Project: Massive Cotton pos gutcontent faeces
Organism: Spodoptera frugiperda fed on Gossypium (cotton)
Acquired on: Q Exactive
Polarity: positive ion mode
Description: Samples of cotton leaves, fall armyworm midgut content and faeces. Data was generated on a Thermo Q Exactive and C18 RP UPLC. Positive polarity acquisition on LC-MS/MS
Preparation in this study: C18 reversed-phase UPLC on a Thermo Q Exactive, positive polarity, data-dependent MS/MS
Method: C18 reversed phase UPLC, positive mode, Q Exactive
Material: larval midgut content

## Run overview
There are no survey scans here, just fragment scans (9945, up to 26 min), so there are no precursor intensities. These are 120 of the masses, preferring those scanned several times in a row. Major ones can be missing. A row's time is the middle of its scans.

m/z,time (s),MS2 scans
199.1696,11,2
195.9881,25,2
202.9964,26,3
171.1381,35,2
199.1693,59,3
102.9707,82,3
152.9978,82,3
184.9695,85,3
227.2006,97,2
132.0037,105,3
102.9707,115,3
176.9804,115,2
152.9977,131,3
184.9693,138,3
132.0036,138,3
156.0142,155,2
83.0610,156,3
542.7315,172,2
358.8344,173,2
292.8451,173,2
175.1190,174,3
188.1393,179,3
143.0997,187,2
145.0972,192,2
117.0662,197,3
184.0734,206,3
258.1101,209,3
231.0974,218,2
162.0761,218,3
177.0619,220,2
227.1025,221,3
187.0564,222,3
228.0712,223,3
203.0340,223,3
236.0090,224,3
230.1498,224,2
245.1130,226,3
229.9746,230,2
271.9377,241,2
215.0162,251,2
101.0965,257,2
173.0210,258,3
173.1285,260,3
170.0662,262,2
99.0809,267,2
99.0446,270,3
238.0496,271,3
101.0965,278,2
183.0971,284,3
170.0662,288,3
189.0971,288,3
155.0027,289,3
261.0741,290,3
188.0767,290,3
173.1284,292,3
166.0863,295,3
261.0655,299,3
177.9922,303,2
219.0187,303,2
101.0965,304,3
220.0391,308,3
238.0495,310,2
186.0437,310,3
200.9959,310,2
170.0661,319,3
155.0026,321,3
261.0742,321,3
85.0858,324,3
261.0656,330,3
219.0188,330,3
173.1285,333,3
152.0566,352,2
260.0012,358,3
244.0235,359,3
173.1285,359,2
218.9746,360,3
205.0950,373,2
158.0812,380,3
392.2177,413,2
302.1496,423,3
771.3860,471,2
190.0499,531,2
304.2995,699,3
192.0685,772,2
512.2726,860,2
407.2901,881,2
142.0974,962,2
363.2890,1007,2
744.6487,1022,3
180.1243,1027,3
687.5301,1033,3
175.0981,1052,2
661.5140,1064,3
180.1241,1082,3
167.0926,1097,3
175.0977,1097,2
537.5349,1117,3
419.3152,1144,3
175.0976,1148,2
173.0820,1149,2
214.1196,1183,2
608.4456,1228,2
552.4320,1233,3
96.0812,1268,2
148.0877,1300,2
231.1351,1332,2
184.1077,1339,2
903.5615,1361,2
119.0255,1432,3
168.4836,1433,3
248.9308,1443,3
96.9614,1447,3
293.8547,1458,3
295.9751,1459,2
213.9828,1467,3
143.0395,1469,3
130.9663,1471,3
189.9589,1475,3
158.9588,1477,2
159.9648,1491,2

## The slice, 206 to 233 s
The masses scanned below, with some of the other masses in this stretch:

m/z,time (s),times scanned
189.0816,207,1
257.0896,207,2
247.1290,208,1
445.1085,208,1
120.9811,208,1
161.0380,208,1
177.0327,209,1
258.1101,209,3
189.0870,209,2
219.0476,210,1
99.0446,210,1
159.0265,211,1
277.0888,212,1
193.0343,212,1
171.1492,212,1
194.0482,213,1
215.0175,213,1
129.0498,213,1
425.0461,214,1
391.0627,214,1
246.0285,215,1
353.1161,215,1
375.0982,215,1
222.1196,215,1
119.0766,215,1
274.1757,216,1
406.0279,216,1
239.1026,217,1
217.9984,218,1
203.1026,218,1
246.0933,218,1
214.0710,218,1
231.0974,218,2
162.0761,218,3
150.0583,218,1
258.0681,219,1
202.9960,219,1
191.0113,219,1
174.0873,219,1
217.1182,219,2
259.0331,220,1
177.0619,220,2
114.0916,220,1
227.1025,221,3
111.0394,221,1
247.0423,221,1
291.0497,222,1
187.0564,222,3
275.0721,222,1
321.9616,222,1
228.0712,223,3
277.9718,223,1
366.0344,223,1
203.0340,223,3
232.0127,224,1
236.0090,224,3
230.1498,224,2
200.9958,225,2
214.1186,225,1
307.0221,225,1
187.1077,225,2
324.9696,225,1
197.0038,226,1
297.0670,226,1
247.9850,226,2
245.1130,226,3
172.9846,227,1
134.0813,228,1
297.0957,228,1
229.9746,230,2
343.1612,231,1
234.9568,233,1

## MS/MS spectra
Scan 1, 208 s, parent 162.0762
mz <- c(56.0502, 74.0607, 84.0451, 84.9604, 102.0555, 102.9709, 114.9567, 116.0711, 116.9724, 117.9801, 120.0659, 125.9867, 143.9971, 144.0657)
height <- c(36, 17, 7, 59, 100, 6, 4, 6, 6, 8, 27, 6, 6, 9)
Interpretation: C6H12NO4+; most likely C6H11NO4 as [M+H]+. No structure assigned. Class: Carboxylic acids and derivatives.
Peak assignments: 56.0502 = C3H6N+ | 74.0607 = C3H8NO+ | 84.0451 = C4H6NO+ | 102.0555 = C4H8NO2+ | 116.0711 = C5H10NO2+ | 120.0659 = C4H10NO3+ | 144.0657 = C6H10NO3+
Possible structures for C6H11NO4 [M+H]+ (probability): 0.15 N-acetyl-threonine, CC(=O)NC(C(=O)O)C(C)O | 0.05 O-acetyl-threonine, CC(=O)OC(C)C(N)C(=O)O | 0.80 none of these

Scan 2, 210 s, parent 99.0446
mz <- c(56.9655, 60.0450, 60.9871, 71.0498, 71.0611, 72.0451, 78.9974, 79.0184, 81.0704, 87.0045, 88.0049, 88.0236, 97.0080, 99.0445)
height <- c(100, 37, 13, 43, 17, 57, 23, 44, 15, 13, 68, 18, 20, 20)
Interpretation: Mass differences fit CO to 71.0498. Fragments with one fitting formula: 71.0498 C4H7O+.

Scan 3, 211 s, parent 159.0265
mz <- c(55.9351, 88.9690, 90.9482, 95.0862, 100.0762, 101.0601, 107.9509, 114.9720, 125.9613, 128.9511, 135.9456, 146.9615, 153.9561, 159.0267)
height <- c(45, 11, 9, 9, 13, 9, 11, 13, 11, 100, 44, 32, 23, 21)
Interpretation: Reads as inorganic or metal-containing ion.

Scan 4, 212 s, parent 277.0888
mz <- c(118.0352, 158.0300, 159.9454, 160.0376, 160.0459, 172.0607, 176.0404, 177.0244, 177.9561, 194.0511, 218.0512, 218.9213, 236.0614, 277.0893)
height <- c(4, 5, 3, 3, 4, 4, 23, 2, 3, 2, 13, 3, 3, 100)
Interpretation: Ion formula probably C9H18NaO8+. This ion alone may not settle the call.

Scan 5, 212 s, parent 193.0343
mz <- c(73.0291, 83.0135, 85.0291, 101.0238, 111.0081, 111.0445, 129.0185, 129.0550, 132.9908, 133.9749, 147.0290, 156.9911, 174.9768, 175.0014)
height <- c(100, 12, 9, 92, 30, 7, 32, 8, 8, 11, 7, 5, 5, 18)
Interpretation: Ion formula C6H9O7+; adduct and structure open.
Peak assignments: 73.0291 = C3H5O2+ | 83.0135 = C4H3O2+ | 85.0291 = C4H5O2+ | 101.0238 = C4H5O3+ | 111.0081 = C5H3O3+ | 129.0185 = C5H5O4+ | 147.0290 = C5H7O5+

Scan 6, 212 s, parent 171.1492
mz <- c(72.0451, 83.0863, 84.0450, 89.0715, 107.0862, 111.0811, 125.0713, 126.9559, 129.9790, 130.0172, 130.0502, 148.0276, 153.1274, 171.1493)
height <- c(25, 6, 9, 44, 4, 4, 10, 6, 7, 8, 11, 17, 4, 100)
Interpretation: C9H19N2O+; most likely C9H18N2O as [M+H]+. No structure assigned.
Peak assignments: 72.0451 = C3H6NO+ | 83.0863 = C6H11+ | 84.0450 = C4H6NO+ | 89.0715 = C3H9N2O+ | 107.0862 = C8H11+ | 111.0811 = C7H11O+ | 171.1493 = C9H19N2O+ (precursor)

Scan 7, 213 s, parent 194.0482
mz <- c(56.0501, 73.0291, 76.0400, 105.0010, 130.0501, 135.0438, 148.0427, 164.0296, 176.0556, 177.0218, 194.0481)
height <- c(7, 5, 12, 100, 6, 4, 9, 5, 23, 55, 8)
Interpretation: [M+H]+ of C6H11NO4S; best candidate, uncertain: S-(2-Carboxyethyl)-L-cysteine, NC(CSCCC(=O)O)C(=O)O. Class: Carboxylic acids and derivatives.
Peak assignments: 56.0501 = C3H6N+ | 73.0291 = C3H5O2+ | 76.0400 = C2H6NO2+ | 105.0010 = C3H5O2S+ | 130.0501 = C5H8NO3+ | 148.0427 = C5H10NO2S+ | 177.0218 = C6H9O4S+ | 194.0481 = C6H12NO4S+ (precursor)
Possible structures for C6H11NO4S [M+H]+ (probability): 0.57 S-(2-Carboxyethyl)-L-cysteine, NC(CSCCC(=O)O)C(=O)O | 0.43 none of these

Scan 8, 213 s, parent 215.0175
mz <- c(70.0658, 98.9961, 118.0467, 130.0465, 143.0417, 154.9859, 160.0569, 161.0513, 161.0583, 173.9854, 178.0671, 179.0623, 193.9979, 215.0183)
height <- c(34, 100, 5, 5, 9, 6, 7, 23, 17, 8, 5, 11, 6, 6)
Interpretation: [M+K]+ of C4H8N4O4, probably Allantoic acid, NC(=O)NC(NC(N)=O)C(=O)O. Class: Carboxylic acids and derivatives. This ion alone may not settle the call.
Peak assignments: 154.9859 = C3H4KN2O3+ | 215.0183 = C4H8KN4O4+ (precursor)

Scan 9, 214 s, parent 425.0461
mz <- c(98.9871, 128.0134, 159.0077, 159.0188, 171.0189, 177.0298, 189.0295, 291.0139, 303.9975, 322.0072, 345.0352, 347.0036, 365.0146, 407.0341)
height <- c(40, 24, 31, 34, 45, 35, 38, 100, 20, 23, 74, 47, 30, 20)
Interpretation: Reads as metal adduct ion.

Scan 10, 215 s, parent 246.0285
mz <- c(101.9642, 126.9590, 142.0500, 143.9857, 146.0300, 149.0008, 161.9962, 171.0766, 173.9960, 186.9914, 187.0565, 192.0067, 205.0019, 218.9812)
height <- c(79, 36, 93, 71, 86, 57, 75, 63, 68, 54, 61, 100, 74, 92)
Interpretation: Fragments with one fitting formula: 142.0500 C6H8NO3+.

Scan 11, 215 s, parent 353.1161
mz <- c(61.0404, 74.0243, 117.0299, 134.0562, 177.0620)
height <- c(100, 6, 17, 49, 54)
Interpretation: Comes out with scan 8, and the two masses fit one molecule, C4H8N4O4, as [M+K]+ there and [2M+H]+ here. The ion is then C8H17N8O8+.
Peak assignments: 74.0243 = C2H4NO2+ | 117.0299 = C3H5N2O3+ | 134.0562 = C3H8N3O3+ | 177.0620 = C4H9N4O4+

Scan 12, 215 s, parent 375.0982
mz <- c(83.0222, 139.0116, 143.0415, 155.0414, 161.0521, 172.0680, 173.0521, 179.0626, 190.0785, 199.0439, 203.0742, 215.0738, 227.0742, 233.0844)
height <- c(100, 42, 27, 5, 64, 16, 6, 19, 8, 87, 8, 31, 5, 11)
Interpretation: Elutes with scan 8, and together they fit one molecule, C4H8N4O4, as [M+K]+ there and [2M+Na]+ here. [2M+Na]+ of C4H8N4O4; best candidate, uncertain: Allantoic acid, NC(=O)NC(NC(N)=O)C(=O)O. This ion alone may not settle the call.
Peak assignments: 139.0116 = C3H4N2NaO3+ | 199.0439 = C4H8N4NaO4+

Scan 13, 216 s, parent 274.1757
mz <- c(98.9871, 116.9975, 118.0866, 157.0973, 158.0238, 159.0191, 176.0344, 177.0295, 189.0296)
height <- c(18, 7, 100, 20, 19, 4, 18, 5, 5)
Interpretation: Candidate ion formulas, none certain: C12H24N3O4+, score 0.09. Fragments with one fitting formula: 118.0866 C5H12NO2+.

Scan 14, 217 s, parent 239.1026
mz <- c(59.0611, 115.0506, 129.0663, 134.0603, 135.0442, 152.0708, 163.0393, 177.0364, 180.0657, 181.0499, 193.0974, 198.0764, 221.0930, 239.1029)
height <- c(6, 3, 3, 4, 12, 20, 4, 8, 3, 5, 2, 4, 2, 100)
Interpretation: C11H15N2O4+; most likely C11H14N2O4 as [M+H]+. No structure assigned. Class: Carboxylic acids and derivatives.
Peak assignments: 59.0611 = C2H7N2+ | 115.0506 = C4H7N2O2+ | 129.0663 = C5H9N2O2+ | 134.0603 = C8H8NO+ | 135.0442 = C8H7O2+ | 152.0708 = C8H10NO2+ | 163.0393 = C9H7O3+ | 180.0657 = C9H10NO3+ | 181.0499 = C9H9O4+ | 193.0974 = C10H13N2O2+ | 198.0764 = C9H12NO4+ | 221.0930 = C11H13N2O3+ | 239.1029 = C11H15N2O4+ (precursor)

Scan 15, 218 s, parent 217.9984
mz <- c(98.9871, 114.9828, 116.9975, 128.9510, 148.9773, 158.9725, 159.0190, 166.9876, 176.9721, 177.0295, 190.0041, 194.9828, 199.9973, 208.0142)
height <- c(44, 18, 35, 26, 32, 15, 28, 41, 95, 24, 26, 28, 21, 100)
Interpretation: Reads as inorganic or metal-containing ion. This scan alone may not settle the call.

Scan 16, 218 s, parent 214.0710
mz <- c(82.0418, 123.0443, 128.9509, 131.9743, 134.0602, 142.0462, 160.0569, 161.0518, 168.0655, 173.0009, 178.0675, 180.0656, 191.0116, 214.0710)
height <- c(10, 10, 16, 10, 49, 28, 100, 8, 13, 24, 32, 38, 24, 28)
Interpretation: C9H12NO5+; most likely C9H11NO5 as [M+H]+. No structure assigned. Much of the strong signal is not assigned to this ion.

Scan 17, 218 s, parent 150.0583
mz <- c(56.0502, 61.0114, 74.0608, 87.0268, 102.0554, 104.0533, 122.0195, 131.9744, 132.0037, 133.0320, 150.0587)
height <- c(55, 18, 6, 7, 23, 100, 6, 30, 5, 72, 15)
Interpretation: C5H11NO2S, seen as [M+H]+. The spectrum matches Methionine, S(C)CCC(N)C(=O)O (MSI level 2). A positional isomer or stereoisomer could give the same spectrum.
Peak assignments: 56.0502 = C3H6N+ | 61.0114 = C2H5S+ | 74.0608 = C3H8NO+ | 87.0268 = C4H7S+ | 102.0554 = C4H8NO2+ | 104.0533 = C4H10NS+ | 133.0320 = C5H9O2S+ | 150.0587 = C5H12NO2S+ (precursor)

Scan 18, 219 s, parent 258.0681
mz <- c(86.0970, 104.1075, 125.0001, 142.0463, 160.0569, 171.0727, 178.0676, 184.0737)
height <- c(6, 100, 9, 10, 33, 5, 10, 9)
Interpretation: Not annotated.

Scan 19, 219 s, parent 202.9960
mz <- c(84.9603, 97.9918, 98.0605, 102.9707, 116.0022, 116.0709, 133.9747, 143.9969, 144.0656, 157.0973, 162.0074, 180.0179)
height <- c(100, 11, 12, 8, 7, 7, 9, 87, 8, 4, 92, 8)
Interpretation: Unassigned.

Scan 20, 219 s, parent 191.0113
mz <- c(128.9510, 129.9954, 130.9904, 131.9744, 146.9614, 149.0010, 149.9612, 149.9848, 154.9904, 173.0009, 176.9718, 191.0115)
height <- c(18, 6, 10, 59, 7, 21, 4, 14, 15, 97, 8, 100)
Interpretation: Reads as inorganic or metal-containing ion.

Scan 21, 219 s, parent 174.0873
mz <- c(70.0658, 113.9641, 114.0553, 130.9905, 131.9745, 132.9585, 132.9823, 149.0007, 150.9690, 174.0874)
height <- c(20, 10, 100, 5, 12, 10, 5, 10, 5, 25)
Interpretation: Ion formula C6H12N3O3+; adduct and structure open.
Peak assignments: 70.0658 = C4H8N+ | 114.0553 = C5H8NO2+ | 174.0874 = C6H12N3O3+ (precursor)

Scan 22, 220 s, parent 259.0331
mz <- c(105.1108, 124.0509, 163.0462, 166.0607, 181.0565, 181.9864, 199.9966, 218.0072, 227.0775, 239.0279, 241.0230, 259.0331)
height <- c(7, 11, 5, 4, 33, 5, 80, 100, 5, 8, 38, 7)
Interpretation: Candidate ion formulas, none certain: C13H8FN2OS+, score 0.59. If right, neutral C13H7FN2OS, [M+H]+. Under C13H8FN2OS+: assigned ions: 241.0230 C13H6FN2S+, 239.0279 C13H7N2OS+, 218.0072 C11H5FNOS+. Mass differences fit H2O to 241.0230.

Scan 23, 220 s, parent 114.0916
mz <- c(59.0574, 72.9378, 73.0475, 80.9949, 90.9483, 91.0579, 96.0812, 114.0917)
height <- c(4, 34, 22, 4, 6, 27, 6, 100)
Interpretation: Ion formula C6H12NO+; adduct and structure open. This scan alone may not settle the call.

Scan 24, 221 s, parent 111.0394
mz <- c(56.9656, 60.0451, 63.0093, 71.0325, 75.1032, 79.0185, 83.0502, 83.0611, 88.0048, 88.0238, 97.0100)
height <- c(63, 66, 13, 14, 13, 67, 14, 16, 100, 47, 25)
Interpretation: Fragments with one fitting formula: 60.0451 C2H6NO+.

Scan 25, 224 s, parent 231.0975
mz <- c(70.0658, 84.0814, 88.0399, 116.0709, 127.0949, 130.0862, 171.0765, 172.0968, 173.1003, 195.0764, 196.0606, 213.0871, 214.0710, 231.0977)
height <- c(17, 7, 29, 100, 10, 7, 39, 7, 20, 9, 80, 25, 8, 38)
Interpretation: [M+H]+ of C9H14N2O5; a weak lead is Aspartyl-proline, NC(CC(=O)O)C(=O)N1CCCC1C(=O)O or something close to it. Class: Carboxylic acids and derivatives.
Peak assignments: 70.0658 = C4H8N+ | 84.0814 = C5H10N+ | 88.0399 = C3H6NO2+ | 116.0709 = C5H10NO2+ | 130.0862 = C6H12NO2+ | 171.0765 = C7H11N2O3+ | 172.0968 = C8H14NO3+ | 195.0764 = C9H11N2O3+ | 196.0606 = C9H10NO4+ | 213.0871 = C9H13N2O4+ | 214.0710 = C9H12NO5+ | 231.0977 = C9H15N2O5+ (precursor)

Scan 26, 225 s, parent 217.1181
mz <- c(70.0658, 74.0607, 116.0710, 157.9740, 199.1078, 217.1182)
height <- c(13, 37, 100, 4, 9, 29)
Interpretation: Tentative: H-thr-pro-oh (C9H16N2O4, [M+H]+), CC(O)C(N)C(=O)N1CCCC1C(=O)O, or a close isomer.
Peak assignments: 70.0658 = C4H8N+ | 74.0607 = C3H8NO+ | 116.0710 = C5H10NO2+ | 199.1078 = C9H15N2O3+ | 217.1182 = C9H17N2O4+ (precursor)

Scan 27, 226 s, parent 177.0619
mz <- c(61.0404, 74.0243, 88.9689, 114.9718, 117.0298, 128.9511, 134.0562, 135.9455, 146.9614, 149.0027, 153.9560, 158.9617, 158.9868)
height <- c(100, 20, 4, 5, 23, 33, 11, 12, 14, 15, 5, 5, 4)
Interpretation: [M+H]+ of C4H8N4O4; best candidate, uncertain: Allantoic acid, NC(=O)NC(NC(N)=O)C(=O)O.
Peak assignments: 74.0243 = C2H4NO2+ | 117.0298 = C3H5N2O3+ | 134.0562 = C3H8N3O3+
Possible structures for C4H8N4O4 [M+H]+ (probability): 0.56 Allantoic acid, NC(=O)NC(NC(N)=O)C(=O)O | 0.44 none of these

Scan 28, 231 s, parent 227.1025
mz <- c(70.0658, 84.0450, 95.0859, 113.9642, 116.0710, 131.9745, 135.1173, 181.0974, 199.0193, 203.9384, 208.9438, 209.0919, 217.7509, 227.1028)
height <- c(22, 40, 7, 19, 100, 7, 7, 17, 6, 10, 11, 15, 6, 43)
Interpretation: C10H15N2O4+; most likely C10H14N2O4 as [M+H]+. No structure assigned.
Peak assignments: 70.0658 = C4H8N+ | 84.0450 = C4H6NO+ | 95.0859 = C7H11+ | 116.0710 = C5H10NO2+ | 181.0974 = C9H13N2O2+ | 209.0919 = C10H13N2O3+ | 227.1028 = C10H15N2O4+ (precursor)

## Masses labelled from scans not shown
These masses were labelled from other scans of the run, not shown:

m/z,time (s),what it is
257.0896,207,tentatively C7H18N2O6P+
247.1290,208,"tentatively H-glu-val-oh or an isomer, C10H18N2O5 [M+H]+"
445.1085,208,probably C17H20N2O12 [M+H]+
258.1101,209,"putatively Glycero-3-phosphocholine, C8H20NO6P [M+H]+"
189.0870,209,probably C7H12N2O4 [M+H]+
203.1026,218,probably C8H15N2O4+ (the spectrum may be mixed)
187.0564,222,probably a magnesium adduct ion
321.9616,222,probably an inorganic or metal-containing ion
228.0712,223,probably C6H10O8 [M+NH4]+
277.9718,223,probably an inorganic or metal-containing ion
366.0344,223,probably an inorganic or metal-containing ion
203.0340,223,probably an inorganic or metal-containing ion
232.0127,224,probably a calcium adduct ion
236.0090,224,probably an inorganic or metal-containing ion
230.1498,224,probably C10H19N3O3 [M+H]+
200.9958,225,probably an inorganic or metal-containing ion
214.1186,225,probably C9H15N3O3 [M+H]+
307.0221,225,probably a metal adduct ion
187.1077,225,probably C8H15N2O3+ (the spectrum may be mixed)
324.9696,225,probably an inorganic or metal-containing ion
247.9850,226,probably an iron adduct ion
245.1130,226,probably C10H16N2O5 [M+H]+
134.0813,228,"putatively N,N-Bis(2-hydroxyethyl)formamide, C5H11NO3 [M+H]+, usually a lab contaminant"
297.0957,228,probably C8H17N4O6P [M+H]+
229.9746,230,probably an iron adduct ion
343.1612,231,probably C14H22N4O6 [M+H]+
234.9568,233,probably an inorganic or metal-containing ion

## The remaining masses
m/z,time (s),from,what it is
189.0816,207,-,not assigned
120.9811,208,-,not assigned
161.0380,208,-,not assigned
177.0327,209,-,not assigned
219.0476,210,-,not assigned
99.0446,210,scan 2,not assigned
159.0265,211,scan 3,probably an inorganic or metal-containing ion
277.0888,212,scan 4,tentatively C9H18NaO8+
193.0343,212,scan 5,C6H9O7+
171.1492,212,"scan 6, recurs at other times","probably C9H18N2O [M+H]+ (perhaps background, or a peak's tail)"
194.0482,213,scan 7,"tentatively S-(2-Carboxyethyl)-L-cysteine, C6H11NO4S [M+H]+"
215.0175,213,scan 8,"likely Allantoic acid, C4H8N4O4 [M+K]+"
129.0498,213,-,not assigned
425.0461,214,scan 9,probably a metal adduct ion
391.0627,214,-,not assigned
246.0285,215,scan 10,not assigned
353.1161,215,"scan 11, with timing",probably [2M+H]+ of the molecule that gives 215.0175 (likely Allantoic acid)
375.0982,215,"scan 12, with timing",probably [2M+Na]+ of the molecule that gives 215.0175 (likely Allantoic acid)
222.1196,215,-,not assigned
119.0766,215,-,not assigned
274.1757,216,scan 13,not assigned
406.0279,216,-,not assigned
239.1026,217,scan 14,probably C11H14N2O4 [M+H]+
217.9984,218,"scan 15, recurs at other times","probably an inorganic or metal-containing ion (perhaps background, or a peak's tail)"
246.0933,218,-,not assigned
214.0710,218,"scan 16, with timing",probably [M+H-NH3]+ of the molecule that gives 231.0974 (tentatively Aspartyl-proline or an isomer)
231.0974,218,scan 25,"tentatively Aspartyl-proline or an isomer, C9H14N2O5 [M+H]+"
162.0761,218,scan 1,probably C6H11NO4 [M+H]+
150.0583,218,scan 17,"putatively Methionine, C5H11NO2S [M+H]+"
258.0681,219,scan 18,not assigned
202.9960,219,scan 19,not assigned
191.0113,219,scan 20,probably an inorganic or metal-containing ion
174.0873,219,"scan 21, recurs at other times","C6H12N3O3+ (perhaps background, or a peak's tail)"
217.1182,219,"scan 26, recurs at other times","tentatively H-thr-pro-oh or an isomer, C9H16N2O4 [M+H]+ (perhaps background, or a peak's tail)"
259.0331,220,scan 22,not assigned
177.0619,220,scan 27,"tentatively Allantoic acid, C4H8N4O4 [M+H]+"
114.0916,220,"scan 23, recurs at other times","probably C6H12NO+ (perhaps background, or a peak's tail)"
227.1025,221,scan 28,probably C10H14N2O4 [M+H]+
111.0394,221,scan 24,not assigned
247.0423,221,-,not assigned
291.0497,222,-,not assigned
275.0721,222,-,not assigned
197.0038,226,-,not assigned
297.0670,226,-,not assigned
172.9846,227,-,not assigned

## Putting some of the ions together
- At 213 s, 3 masses probably come from one molecule, likely Allantoic acid (C4H8N4O4): 215.0175 [M+K]+, 353.1161 [2M+H]+ and 375.0982 [2M+Na]+.
- At 218 s, 2 masses probably come from one molecule, tentatively Aspartyl-proline or an isomer (C9H14N2O5): 231.0974 [M+H]+ and 214.0710 [M+H-NH3]+.